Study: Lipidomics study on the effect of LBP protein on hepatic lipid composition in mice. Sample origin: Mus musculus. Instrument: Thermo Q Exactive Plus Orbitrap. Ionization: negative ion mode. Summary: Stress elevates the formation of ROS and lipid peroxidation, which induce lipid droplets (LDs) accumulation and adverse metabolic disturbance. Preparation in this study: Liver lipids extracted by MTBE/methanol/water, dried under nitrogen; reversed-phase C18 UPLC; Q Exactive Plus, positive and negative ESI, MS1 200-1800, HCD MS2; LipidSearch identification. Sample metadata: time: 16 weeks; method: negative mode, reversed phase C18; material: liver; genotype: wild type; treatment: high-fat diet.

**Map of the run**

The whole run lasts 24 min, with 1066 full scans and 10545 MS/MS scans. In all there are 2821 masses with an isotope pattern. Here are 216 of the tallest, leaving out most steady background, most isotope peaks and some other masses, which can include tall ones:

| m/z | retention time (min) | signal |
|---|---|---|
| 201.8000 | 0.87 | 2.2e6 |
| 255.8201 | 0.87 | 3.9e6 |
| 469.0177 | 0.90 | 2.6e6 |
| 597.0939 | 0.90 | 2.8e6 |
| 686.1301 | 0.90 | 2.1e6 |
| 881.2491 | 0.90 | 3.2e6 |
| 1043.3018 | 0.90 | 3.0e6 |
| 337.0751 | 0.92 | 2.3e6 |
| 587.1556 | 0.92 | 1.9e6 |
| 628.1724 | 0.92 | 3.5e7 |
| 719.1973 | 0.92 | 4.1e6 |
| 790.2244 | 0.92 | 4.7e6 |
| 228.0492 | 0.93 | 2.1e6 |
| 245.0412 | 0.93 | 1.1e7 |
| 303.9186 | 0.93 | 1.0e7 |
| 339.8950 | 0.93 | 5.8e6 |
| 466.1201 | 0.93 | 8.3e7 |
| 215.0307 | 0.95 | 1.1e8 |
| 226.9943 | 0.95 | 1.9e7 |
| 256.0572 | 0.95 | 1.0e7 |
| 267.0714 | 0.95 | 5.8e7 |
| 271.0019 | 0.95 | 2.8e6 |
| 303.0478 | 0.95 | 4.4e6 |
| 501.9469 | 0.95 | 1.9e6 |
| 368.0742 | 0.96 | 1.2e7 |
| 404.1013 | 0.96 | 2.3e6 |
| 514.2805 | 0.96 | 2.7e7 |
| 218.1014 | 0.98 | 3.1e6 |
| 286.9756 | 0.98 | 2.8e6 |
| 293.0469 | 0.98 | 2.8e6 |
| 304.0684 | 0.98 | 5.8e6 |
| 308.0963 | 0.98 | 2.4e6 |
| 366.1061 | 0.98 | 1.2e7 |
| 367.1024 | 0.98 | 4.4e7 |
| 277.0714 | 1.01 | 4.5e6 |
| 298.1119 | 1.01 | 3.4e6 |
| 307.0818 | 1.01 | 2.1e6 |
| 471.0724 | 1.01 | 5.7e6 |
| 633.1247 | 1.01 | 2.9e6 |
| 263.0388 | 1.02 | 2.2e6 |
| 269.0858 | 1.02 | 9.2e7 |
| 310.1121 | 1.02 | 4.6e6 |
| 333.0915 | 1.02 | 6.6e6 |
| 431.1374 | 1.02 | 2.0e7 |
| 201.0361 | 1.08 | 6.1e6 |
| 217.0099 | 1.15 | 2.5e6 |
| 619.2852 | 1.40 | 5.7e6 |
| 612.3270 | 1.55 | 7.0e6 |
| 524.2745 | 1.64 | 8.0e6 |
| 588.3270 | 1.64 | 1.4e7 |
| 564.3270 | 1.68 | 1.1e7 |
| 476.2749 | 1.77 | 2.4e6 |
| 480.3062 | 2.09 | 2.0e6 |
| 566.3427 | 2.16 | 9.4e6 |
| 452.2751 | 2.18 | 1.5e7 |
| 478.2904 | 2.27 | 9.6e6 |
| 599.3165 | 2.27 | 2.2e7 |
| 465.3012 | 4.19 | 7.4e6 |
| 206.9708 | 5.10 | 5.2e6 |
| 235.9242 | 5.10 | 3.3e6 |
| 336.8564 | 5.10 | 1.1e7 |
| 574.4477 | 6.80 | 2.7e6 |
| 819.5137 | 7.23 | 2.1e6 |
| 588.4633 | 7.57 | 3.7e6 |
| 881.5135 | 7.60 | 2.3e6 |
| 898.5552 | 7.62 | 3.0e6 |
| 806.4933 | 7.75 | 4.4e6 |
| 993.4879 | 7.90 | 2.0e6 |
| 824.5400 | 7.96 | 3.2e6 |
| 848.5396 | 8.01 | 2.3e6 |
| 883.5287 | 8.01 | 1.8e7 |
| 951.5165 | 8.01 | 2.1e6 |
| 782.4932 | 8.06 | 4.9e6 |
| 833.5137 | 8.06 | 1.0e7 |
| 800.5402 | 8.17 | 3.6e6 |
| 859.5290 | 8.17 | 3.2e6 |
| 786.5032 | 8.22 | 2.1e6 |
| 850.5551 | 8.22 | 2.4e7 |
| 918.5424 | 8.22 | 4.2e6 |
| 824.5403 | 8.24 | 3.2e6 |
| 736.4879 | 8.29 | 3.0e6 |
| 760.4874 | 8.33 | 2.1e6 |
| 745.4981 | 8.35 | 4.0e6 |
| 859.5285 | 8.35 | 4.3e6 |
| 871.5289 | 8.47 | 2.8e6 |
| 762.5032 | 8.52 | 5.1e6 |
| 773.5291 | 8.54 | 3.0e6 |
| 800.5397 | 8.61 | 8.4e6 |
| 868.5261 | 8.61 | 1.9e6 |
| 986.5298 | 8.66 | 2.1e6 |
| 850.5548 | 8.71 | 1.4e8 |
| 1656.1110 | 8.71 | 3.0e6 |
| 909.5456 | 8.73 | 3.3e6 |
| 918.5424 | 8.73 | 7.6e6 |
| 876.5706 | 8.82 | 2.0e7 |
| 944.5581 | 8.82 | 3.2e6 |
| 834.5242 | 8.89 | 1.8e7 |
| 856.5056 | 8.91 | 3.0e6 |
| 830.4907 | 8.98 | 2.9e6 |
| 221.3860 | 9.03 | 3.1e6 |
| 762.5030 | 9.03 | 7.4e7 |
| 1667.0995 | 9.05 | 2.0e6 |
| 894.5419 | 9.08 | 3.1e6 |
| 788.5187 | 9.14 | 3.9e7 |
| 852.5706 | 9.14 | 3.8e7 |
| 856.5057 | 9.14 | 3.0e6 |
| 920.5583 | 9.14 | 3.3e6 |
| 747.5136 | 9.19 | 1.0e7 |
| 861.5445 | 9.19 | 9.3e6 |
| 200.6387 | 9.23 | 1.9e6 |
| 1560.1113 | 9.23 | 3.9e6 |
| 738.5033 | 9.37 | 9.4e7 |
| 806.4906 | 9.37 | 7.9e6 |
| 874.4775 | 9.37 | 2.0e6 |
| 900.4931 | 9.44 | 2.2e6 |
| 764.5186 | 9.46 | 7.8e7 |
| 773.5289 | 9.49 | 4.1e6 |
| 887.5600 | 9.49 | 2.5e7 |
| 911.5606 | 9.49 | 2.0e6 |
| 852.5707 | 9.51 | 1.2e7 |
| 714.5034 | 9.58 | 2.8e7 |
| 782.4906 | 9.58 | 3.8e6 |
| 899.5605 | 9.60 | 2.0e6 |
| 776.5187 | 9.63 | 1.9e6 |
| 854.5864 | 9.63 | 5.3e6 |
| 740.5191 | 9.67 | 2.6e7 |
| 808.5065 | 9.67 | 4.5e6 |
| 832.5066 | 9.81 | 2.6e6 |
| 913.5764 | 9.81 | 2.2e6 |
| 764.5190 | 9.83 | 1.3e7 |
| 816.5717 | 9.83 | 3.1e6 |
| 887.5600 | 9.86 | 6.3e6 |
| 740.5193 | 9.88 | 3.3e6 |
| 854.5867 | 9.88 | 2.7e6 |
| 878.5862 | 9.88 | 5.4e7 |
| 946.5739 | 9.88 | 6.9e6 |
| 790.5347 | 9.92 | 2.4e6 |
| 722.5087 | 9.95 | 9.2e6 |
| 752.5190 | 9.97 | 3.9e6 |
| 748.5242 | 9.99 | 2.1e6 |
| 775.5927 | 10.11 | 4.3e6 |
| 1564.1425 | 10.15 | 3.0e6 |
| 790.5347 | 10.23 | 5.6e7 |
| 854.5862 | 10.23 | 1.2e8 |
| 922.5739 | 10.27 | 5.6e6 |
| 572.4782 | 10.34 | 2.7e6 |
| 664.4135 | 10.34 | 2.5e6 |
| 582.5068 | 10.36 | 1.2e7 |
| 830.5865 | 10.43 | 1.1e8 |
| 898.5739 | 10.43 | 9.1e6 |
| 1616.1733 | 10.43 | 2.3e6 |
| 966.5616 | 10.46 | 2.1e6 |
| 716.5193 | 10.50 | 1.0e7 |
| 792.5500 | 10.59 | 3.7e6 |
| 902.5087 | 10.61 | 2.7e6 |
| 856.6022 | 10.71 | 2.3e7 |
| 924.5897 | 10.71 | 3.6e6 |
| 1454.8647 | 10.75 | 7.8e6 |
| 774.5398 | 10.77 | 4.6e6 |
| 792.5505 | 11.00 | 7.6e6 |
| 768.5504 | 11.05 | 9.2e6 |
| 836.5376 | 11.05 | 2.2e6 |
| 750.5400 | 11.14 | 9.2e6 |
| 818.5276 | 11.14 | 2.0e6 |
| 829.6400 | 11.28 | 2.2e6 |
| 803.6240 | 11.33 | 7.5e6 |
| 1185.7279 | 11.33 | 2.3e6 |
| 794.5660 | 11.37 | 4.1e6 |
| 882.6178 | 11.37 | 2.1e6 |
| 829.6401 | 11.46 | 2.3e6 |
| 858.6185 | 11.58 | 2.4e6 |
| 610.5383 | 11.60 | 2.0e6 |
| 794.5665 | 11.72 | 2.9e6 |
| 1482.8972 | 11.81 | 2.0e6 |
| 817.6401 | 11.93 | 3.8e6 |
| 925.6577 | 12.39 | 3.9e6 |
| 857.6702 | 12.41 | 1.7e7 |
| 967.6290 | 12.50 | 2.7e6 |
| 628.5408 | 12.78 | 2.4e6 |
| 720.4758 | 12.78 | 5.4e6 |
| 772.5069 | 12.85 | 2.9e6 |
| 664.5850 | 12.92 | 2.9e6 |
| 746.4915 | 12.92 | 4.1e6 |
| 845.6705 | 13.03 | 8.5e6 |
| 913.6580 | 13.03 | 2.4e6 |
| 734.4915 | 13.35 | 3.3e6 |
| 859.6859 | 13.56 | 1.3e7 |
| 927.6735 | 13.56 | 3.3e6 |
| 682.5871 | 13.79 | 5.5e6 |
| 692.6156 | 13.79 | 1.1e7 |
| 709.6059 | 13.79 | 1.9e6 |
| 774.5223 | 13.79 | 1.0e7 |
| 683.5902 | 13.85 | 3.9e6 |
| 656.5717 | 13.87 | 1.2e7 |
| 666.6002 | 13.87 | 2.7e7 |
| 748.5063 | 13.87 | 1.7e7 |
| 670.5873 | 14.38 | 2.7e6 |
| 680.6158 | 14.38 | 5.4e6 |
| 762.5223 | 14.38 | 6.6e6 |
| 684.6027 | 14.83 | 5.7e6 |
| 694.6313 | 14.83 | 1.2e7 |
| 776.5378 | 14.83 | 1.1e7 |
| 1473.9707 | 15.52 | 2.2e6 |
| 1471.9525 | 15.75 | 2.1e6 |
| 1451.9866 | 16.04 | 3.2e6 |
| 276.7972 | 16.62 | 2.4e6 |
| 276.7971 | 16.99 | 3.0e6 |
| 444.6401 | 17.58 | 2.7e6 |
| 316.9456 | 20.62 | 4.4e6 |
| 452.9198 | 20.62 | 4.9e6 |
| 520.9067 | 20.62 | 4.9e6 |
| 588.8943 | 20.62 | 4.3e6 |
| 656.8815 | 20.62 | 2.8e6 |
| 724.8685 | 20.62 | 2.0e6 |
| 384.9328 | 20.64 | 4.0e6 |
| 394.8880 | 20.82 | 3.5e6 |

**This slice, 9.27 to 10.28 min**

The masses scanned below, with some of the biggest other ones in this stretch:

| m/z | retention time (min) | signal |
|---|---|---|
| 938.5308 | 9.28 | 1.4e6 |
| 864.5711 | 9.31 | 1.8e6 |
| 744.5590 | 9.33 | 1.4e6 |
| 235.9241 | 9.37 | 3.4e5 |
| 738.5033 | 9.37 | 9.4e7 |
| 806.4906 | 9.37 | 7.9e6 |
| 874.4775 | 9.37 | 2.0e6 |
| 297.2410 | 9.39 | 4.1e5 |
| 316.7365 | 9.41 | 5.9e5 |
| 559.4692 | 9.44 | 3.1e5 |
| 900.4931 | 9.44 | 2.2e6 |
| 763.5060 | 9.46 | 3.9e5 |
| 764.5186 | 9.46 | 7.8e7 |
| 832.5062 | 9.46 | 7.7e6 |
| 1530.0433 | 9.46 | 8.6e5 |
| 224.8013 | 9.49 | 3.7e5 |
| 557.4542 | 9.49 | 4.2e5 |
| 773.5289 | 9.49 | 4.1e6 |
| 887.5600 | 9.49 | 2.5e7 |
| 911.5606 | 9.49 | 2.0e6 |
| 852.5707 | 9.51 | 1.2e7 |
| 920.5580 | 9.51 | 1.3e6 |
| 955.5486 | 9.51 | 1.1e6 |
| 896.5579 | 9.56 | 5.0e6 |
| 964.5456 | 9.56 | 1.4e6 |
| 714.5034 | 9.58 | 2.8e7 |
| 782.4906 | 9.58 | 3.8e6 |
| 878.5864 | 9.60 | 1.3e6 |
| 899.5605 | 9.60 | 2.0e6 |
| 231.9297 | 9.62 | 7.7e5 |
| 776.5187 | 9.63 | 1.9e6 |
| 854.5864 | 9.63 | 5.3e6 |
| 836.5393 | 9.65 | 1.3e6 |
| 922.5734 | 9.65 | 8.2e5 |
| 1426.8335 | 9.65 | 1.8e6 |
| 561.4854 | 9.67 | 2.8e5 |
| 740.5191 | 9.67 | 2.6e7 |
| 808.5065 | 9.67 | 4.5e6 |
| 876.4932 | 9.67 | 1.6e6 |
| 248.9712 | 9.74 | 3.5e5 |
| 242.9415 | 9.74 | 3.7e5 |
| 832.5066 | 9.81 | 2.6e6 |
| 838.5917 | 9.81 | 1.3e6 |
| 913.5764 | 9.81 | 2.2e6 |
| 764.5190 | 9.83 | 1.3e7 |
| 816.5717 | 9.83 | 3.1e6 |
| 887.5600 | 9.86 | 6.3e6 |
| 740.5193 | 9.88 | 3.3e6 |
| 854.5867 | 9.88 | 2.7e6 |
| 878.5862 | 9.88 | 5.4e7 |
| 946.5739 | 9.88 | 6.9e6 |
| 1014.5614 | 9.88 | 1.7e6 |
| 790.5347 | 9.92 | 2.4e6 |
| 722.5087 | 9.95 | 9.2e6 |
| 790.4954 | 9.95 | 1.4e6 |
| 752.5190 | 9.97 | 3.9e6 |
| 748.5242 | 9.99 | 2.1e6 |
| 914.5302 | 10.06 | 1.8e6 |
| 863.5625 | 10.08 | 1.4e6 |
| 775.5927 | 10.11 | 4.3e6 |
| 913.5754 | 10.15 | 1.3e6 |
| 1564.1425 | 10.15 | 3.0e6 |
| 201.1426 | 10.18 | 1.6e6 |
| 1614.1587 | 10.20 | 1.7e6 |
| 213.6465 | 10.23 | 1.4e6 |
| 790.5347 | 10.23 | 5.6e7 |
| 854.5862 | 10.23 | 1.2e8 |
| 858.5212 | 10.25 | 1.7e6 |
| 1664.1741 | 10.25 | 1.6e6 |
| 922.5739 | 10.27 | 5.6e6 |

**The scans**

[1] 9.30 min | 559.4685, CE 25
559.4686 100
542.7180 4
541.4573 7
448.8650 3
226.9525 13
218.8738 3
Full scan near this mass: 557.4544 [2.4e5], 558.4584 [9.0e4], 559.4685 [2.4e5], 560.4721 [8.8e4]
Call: Losses from the precursor: H2O to 541.4573. Tentative composition C36H63O4-. A better scan would help confirm this.

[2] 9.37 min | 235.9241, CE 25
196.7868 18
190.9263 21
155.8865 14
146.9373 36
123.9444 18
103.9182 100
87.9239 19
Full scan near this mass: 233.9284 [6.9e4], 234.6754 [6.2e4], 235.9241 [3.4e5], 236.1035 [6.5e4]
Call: Likely inorganic or metal-containing ion. Confidence 0.80.

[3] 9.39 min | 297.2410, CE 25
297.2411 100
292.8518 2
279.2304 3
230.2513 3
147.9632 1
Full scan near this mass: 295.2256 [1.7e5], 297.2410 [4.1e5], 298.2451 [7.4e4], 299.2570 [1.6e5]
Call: Losses from the precursor: H2O to 279.2304. Tentative composition C18H33O3-.

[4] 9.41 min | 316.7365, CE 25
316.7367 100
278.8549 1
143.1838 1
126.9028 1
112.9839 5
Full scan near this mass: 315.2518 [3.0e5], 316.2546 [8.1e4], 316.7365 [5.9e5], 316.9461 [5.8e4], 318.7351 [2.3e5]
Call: Likely inorganic or metal-containing ion. Confidence 0.65.

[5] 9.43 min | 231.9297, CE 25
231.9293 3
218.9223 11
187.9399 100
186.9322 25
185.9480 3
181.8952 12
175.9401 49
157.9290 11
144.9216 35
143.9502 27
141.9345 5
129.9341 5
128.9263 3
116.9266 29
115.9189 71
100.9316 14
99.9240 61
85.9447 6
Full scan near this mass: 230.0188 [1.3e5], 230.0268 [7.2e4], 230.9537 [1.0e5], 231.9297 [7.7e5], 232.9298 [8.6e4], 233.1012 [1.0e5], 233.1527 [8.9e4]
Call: Likely inorganic or metal-containing ion. Confidence 0.80.

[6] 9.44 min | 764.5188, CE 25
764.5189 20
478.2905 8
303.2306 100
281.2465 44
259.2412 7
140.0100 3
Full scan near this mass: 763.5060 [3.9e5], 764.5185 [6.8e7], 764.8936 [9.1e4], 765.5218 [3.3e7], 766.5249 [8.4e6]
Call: Lipid: PE 18:1_20:4 (C43H76NO8P, [M-H]-).

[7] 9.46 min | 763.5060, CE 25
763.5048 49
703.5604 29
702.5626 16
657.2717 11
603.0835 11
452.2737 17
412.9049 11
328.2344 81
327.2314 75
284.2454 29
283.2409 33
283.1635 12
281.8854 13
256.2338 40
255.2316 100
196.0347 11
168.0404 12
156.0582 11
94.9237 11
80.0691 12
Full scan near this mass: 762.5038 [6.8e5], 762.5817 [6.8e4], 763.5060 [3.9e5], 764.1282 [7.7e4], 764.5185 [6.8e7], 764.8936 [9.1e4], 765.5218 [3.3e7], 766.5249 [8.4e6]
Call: Ion formula C43H73NO8P-; adduct and structure open. The selected precursor is its M+1 isotope peak.

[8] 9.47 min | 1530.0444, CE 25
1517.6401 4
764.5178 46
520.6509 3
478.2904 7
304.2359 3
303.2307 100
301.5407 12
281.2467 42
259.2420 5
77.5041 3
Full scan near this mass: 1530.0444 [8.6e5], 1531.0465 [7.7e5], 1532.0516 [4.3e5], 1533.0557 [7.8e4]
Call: Comes out with scan 6, and the two masses fit one molecule, C43H76NO8P, as [M-H]- there and [2M-H]- here. So this ion is probably C86H151N2O16P2-.

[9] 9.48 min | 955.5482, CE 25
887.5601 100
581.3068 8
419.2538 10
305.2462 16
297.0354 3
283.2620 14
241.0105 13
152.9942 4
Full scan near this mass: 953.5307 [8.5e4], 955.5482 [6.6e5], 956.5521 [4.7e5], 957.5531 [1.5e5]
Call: Probably PI 38:3, C47H85O13P, as [M-H+HCOONa]-. Another ion of the same compound would help confirm this. Confidence 0.90.

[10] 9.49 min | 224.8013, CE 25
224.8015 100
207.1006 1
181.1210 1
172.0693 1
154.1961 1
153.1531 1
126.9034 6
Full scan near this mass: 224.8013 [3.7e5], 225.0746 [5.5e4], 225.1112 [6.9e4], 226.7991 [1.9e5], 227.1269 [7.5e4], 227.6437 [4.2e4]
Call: Likely inorganic or metal-containing ion. A better scan would help confirm this. Confidence 0.78.

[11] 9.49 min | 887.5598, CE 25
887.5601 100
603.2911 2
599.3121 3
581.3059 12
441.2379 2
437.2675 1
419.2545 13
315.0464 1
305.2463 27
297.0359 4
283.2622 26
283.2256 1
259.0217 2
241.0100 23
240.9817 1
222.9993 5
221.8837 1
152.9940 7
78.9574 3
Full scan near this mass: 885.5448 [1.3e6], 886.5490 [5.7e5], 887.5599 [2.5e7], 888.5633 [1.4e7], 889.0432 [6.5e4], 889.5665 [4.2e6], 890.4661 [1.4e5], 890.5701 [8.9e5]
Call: Comes out with scan 9, and the two masses fit one molecule, C47H85O13P, as [M-H+HCOONa]- there and [M-H]- here. [M-H]- of PI 18:0_20:3, C47H85O13P (rule-based lipid annotation).

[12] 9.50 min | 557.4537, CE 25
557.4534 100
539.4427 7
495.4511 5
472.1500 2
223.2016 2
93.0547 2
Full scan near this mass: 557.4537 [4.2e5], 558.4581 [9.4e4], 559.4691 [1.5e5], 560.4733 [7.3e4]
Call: Losses from the precursor: H2O to 539.4427. Tentative composition C36H61O4-. Confidence 0.90.
Structure candidates for C36H62O4 [M-H]-, most likely first: 12% CCCCCC=CCC1C(CCCCCC)C=CC(CCCCCCCC(=O)O)C12CCCCCCC2C(=O)O | 8% CCCCCC1C=CC2C(C=CC(CCCCCCCC(=O)O)C2CCCCCCCC(=O)O)C1CCCCC | 6% CCCCCCC1C=CC2(CCCCCCC2C(=O)O)C(C=CCCCCCCCC(=O)O)C1CCCCCC | 4% CCCCCC=CC1C(CCCCC)C=CC(CCCCCCCCC(=O)O)C12CCCCCCCC2C(=O)O | 70% none of these

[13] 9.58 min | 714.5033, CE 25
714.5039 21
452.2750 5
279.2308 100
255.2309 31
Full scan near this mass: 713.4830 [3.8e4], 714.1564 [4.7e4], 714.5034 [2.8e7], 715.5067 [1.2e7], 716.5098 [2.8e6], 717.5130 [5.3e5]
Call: Level 3: PE 16:0_18:2 | C39H74NO8P | [M-H]-.

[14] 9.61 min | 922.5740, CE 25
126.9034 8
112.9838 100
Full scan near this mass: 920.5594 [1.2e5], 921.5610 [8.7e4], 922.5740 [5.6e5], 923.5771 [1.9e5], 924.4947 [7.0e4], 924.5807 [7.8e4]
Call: Ion formula C48H86NNaO12P-; adduct and structure open. Another ion of the same compound would help confirm this. Confidence 0.92.

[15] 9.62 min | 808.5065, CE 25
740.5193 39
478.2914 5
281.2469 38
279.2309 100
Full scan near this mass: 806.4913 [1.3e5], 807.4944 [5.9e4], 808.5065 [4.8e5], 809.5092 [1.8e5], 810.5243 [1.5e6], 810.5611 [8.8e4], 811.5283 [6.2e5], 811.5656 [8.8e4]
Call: Ion formula C42H76NNaO10P-; adduct and structure open. Another ion of the same compound would help confirm this. Confidence 0.95.

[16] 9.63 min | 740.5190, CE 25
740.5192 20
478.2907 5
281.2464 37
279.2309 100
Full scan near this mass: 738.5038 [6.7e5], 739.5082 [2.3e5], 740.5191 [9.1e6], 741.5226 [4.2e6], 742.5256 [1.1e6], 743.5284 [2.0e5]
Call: phosphatidylethanolamine; PE 18:1_18:2; C41H76NO8P; [M-H]-.

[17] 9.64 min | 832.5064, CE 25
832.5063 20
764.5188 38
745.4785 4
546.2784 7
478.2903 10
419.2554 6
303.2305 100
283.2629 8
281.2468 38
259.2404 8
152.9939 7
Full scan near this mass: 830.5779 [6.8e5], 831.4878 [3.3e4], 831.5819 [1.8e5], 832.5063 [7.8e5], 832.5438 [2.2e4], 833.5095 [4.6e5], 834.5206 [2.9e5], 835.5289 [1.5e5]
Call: Appears at about the same time as scan 6, and the two masses fit one molecule, C43H76NO8P, as [M-H]- there and [M-H+HCOONa]- here. A weak lead: PE 38:5, C43H76NO8P, [M-H+HCOONa]-. Another ion of the same compound would help confirm this. Confidence 0.66.

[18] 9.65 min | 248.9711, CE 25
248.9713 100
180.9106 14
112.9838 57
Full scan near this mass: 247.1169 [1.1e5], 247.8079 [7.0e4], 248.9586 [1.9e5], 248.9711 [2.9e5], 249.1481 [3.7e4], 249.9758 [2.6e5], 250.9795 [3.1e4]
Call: Likely inorganic or metal-containing ion. Confidence 0.65.

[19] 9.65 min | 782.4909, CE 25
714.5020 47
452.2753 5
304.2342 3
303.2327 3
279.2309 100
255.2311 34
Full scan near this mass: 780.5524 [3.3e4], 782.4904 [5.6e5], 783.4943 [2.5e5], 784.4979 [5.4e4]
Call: Elutes with scan 13, and together they fit one molecule, C39H74NO8P, as [M-H]- there and [M-H+HCOONa]- here. Probably PE 34:2, C39H74NO8P, as [M-H+HCOONa]-. Another ion of the same compound would help confirm this. Confidence 0.70.

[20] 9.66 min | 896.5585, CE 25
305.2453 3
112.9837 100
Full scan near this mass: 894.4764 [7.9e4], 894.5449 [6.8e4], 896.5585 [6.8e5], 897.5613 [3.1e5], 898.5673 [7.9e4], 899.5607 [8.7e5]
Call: Tentative composition C48H83NO12P-. Another ion of the same compound would help confirm this. Much of the strong signal is not assigned to this ion.

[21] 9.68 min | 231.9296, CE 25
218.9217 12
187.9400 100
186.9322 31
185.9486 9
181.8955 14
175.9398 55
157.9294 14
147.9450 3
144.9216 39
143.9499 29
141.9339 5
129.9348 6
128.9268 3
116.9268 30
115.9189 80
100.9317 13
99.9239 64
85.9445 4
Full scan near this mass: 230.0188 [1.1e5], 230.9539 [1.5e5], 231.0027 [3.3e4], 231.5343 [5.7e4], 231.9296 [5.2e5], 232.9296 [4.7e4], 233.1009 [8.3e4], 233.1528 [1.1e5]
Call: Likely inorganic or metal-containing ion. Confidence 0.80.

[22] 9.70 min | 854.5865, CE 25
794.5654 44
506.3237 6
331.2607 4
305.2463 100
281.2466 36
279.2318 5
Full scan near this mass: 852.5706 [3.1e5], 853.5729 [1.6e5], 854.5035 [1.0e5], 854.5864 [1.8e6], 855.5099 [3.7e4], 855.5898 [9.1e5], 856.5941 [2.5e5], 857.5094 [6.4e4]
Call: Level 3: PC 18:1_20:3 | C46H84NO8P | [M+HCOO]-. Chain lengths come from the fragments; sn-positions and double-bond positions are open.

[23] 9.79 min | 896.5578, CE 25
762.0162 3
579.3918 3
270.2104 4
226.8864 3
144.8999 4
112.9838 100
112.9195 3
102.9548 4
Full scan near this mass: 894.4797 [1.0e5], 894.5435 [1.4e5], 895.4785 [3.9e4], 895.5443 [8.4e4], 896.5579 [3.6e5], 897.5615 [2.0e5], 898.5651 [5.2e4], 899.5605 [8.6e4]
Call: Tentative composition C48H83NO12P-. Another ion of the same compound would help confirm this. Much of the strong signal is not assigned to this ion.

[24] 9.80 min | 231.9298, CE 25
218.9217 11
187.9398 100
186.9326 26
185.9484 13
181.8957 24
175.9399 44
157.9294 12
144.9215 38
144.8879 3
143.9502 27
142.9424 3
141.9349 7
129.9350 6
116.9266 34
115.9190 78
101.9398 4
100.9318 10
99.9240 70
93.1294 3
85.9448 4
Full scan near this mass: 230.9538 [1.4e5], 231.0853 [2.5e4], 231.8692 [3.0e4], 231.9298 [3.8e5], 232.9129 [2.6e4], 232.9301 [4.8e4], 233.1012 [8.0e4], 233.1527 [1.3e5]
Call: Likely inorganic or metal-containing ion. Confidence 0.80.

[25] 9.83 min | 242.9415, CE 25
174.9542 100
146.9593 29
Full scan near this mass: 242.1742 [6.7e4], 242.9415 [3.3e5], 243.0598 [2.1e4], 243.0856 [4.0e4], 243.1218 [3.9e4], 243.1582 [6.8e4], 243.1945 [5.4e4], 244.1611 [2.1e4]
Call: Likely inorganic or metal-containing ion. A better scan would help confirm this. Confidence 0.78.

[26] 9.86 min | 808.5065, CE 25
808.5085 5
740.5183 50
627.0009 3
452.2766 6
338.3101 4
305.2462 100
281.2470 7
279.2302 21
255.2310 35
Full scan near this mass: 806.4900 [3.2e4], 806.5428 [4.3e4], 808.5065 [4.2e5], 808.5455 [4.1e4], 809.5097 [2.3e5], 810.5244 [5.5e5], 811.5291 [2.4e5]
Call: This mass peaks at the same time as that of scan 16, and together they fit one molecule, C41H76NO8P, as [M-H]- there and [M-H+HCOONa]- here. That would make the ion C42H76NNaO10P-.

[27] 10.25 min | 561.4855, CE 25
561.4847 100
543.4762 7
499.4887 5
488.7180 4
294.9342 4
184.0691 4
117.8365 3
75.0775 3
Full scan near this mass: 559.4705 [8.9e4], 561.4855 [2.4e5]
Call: Tentative composition C36H65O4-.

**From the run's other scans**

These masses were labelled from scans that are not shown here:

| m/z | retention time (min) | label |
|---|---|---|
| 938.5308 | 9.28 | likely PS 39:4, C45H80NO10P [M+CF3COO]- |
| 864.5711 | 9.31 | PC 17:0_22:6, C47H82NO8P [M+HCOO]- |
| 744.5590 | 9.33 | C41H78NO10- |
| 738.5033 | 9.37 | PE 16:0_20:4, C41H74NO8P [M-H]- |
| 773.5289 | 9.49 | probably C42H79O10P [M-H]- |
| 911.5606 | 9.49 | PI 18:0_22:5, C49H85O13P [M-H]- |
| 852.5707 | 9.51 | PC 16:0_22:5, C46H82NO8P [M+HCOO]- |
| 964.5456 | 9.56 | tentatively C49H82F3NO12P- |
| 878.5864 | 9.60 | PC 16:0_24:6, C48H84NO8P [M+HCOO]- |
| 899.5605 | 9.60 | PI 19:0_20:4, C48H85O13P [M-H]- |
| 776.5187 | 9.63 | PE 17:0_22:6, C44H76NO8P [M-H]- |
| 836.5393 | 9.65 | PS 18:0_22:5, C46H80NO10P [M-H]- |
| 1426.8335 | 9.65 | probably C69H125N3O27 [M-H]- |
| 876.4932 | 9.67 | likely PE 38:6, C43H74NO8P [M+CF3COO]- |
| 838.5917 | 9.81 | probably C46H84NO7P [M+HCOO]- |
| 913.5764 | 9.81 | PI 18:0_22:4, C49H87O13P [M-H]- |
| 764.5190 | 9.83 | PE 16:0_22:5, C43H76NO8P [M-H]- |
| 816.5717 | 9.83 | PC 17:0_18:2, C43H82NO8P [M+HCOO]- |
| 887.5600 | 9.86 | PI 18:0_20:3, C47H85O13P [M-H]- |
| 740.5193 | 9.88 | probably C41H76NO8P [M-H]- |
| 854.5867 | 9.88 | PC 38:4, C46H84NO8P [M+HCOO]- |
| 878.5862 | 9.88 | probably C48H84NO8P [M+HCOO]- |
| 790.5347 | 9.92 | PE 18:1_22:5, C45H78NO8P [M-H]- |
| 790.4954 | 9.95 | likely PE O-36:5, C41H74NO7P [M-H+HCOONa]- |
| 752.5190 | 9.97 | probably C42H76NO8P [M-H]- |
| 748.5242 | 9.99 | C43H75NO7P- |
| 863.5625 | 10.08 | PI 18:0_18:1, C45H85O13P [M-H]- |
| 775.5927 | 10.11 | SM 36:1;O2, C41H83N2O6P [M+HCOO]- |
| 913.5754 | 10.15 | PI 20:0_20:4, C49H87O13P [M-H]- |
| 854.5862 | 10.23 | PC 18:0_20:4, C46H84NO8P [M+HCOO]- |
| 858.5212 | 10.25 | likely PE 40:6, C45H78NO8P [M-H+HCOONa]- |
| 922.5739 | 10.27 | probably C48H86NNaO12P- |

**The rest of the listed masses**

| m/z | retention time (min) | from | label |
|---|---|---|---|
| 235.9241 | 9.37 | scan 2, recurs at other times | probably an inorganic or metal-containing ion (perhaps background, or a peak's tail) |
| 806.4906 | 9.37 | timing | probably [M-H+HCOONa]- of the molecule that gives 738.5033 (PE 16:0_20:4) |
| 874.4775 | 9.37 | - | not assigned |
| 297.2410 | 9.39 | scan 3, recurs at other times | tentatively C18H33O3- (perhaps background, or a peak's tail) |
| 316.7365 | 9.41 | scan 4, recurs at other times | probably an inorganic or metal-containing ion (perhaps background, or a peak's tail) |
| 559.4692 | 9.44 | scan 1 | tentatively C36H63O4- |
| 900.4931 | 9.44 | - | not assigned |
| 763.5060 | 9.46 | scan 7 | perhaps an isotope peak of C43H73NO8P- |
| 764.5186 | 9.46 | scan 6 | PE 18:1_20:4, C43H76NO8P [M-H]- |
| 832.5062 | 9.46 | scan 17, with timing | probably [M-H+HCOONa]- of the molecule that gives 764.5186 (PE 18:1_20:4) |
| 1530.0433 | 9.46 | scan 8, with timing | probably [2M-H]- of the molecule that gives 764.5186 (PE 18:1_20:4) |
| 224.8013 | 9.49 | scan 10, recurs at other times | probably an inorganic or metal-containing ion (perhaps background, or a peak's tail) |
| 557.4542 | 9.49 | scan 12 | tentatively C36H61O4- |
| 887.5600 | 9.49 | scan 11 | PI 18:0_20:3, C47H85O13P [M-H]- |
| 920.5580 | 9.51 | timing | probably [M+HCOO+HCOONa]- of the molecule that gives 852.5707 (PC 16:0_22:5) |
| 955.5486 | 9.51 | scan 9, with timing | probably [M-H+HCOONa]- of the molecule that gives 887.5600 (PI 18:0_20:3) |
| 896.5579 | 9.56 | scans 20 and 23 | tentatively C48H83NO12P- (the spectrum may be mixed) |
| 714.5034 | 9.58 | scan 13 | PE 16:0_18:2, C39H74NO8P [M-H]- |
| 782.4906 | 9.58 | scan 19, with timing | probably [M-H+HCOONa]- of the molecule that gives 714.5034 (PE 16:0_18:2) |
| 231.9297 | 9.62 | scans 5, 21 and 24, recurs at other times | probably an inorganic or metal-containing ion (perhaps background, or a peak's tail) |
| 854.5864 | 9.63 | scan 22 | PC 18:1_20:3, C46H84NO8P [M+HCOO]- |
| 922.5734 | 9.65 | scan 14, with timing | probably [M+HCOO+HCOONa]- of the molecule that gives 854.5864 (PC 18:1_20:3) |
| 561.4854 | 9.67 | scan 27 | tentatively C36H65O4- |
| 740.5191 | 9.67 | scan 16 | PE 18:1_18:2, C41H76NO8P [M-H]- |
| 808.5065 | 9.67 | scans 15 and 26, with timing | probably [M-H+HCOONa]- of the molecule that gives 740.5191 (PE 18:1_18:2) |
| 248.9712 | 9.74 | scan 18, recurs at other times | probably an inorganic or metal-containing ion (perhaps background, or a peak's tail) |
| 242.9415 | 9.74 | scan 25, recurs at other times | probably an inorganic or metal-containing ion (perhaps background, or a peak's tail) |
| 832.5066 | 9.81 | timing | probably [M-H+HCOONa]- of the molecule that gives 764.5190 (PE 16:0_22:5) |
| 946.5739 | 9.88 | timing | probably [M+HCOO+HCOONa]- of the molecule that gives 878.5862 (C48H84NO8P) |
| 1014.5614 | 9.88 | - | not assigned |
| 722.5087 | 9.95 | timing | probably [M-H]- of the molecule that gives 790.4954 (likely PE O-36:5) |
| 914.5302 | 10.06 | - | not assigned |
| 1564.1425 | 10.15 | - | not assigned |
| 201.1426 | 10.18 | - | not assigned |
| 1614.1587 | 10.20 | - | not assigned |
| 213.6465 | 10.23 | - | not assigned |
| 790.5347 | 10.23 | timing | probably [M-H]- of the molecule that gives 858.5212 (likely PE 40:6) |
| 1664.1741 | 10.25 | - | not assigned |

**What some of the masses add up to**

- At 9.37 min, 2 masses probably come from one molecule, PE 16:0_20:4 (C41H74NO8P): 738.5033 [M-H]- and 806.4906 [M-H+HCOONa]-.
- At 9.46 min, 3 masses probably come from one molecule, PE 18:1_20:4 (C43H76NO8P): 764.5186 [M-H]-, 832.5062 [M-H+HCOONa]- and 1530.0433 [2M-H]-.
- At 9.49 min, 2 masses probably come from one molecule, PI 18:0_20:3 (C47H85O13P): 887.5600 [M-H]- and 955.5486 [M-H+HCOONa]-.
- At 9.51 min, 2 masses probably come from one molecule, PC 16:0_22:5 (C46H82NO8P): 852.5707 [M+HCOO]- and 920.5580 [M+HCOO+HCOONa]-.
- At 9.58 min, 2 masses probably come from one molecule, PE 16:0_18:2 (C39H74NO8P): 714.5034 [M-H]- and 782.4906 [M-H+HCOONa]-.
- At 9.63 min, 2 masses probably come from one molecule, PC 18:1_20:3 (C46H84NO8P): 854.5864 [M+HCOO]- and 922.5734 [M+HCOO+HCOONa]-.
- At 9.67 min, 2 masses probably come from one molecule, PE 18:1_18:2 (C41H76NO8P): 740.5191 [M-H]- and 808.5065 [M-H+HCOONa]-.
- At 9.83 min, 2 masses probably come from one molecule, PE 16:0_22:5 (C43H76NO8P): 764.5190 [M-H]- and 832.5066 [M-H+HCOONa]-.
- At 9.88 min, 2 masses probably come from one molecule, C48H84NO8P: 878.5862 [M+HCOO]- and 946.5739 [M+HCOO+HCOONa]-.
- At 9.95 min, 2 masses probably come from one molecule, likely PE O-36:5 (C41H74NO7P): 790.4954 [M-H+HCOONa]- and 722.5087 [M-H]-.
- At 10.25 min, 2 masses probably come from one molecule, likely PE 40:6 (C45H78NO8P): 858.5212 [M-H+HCOONa]- and 790.5347 [M-H]-.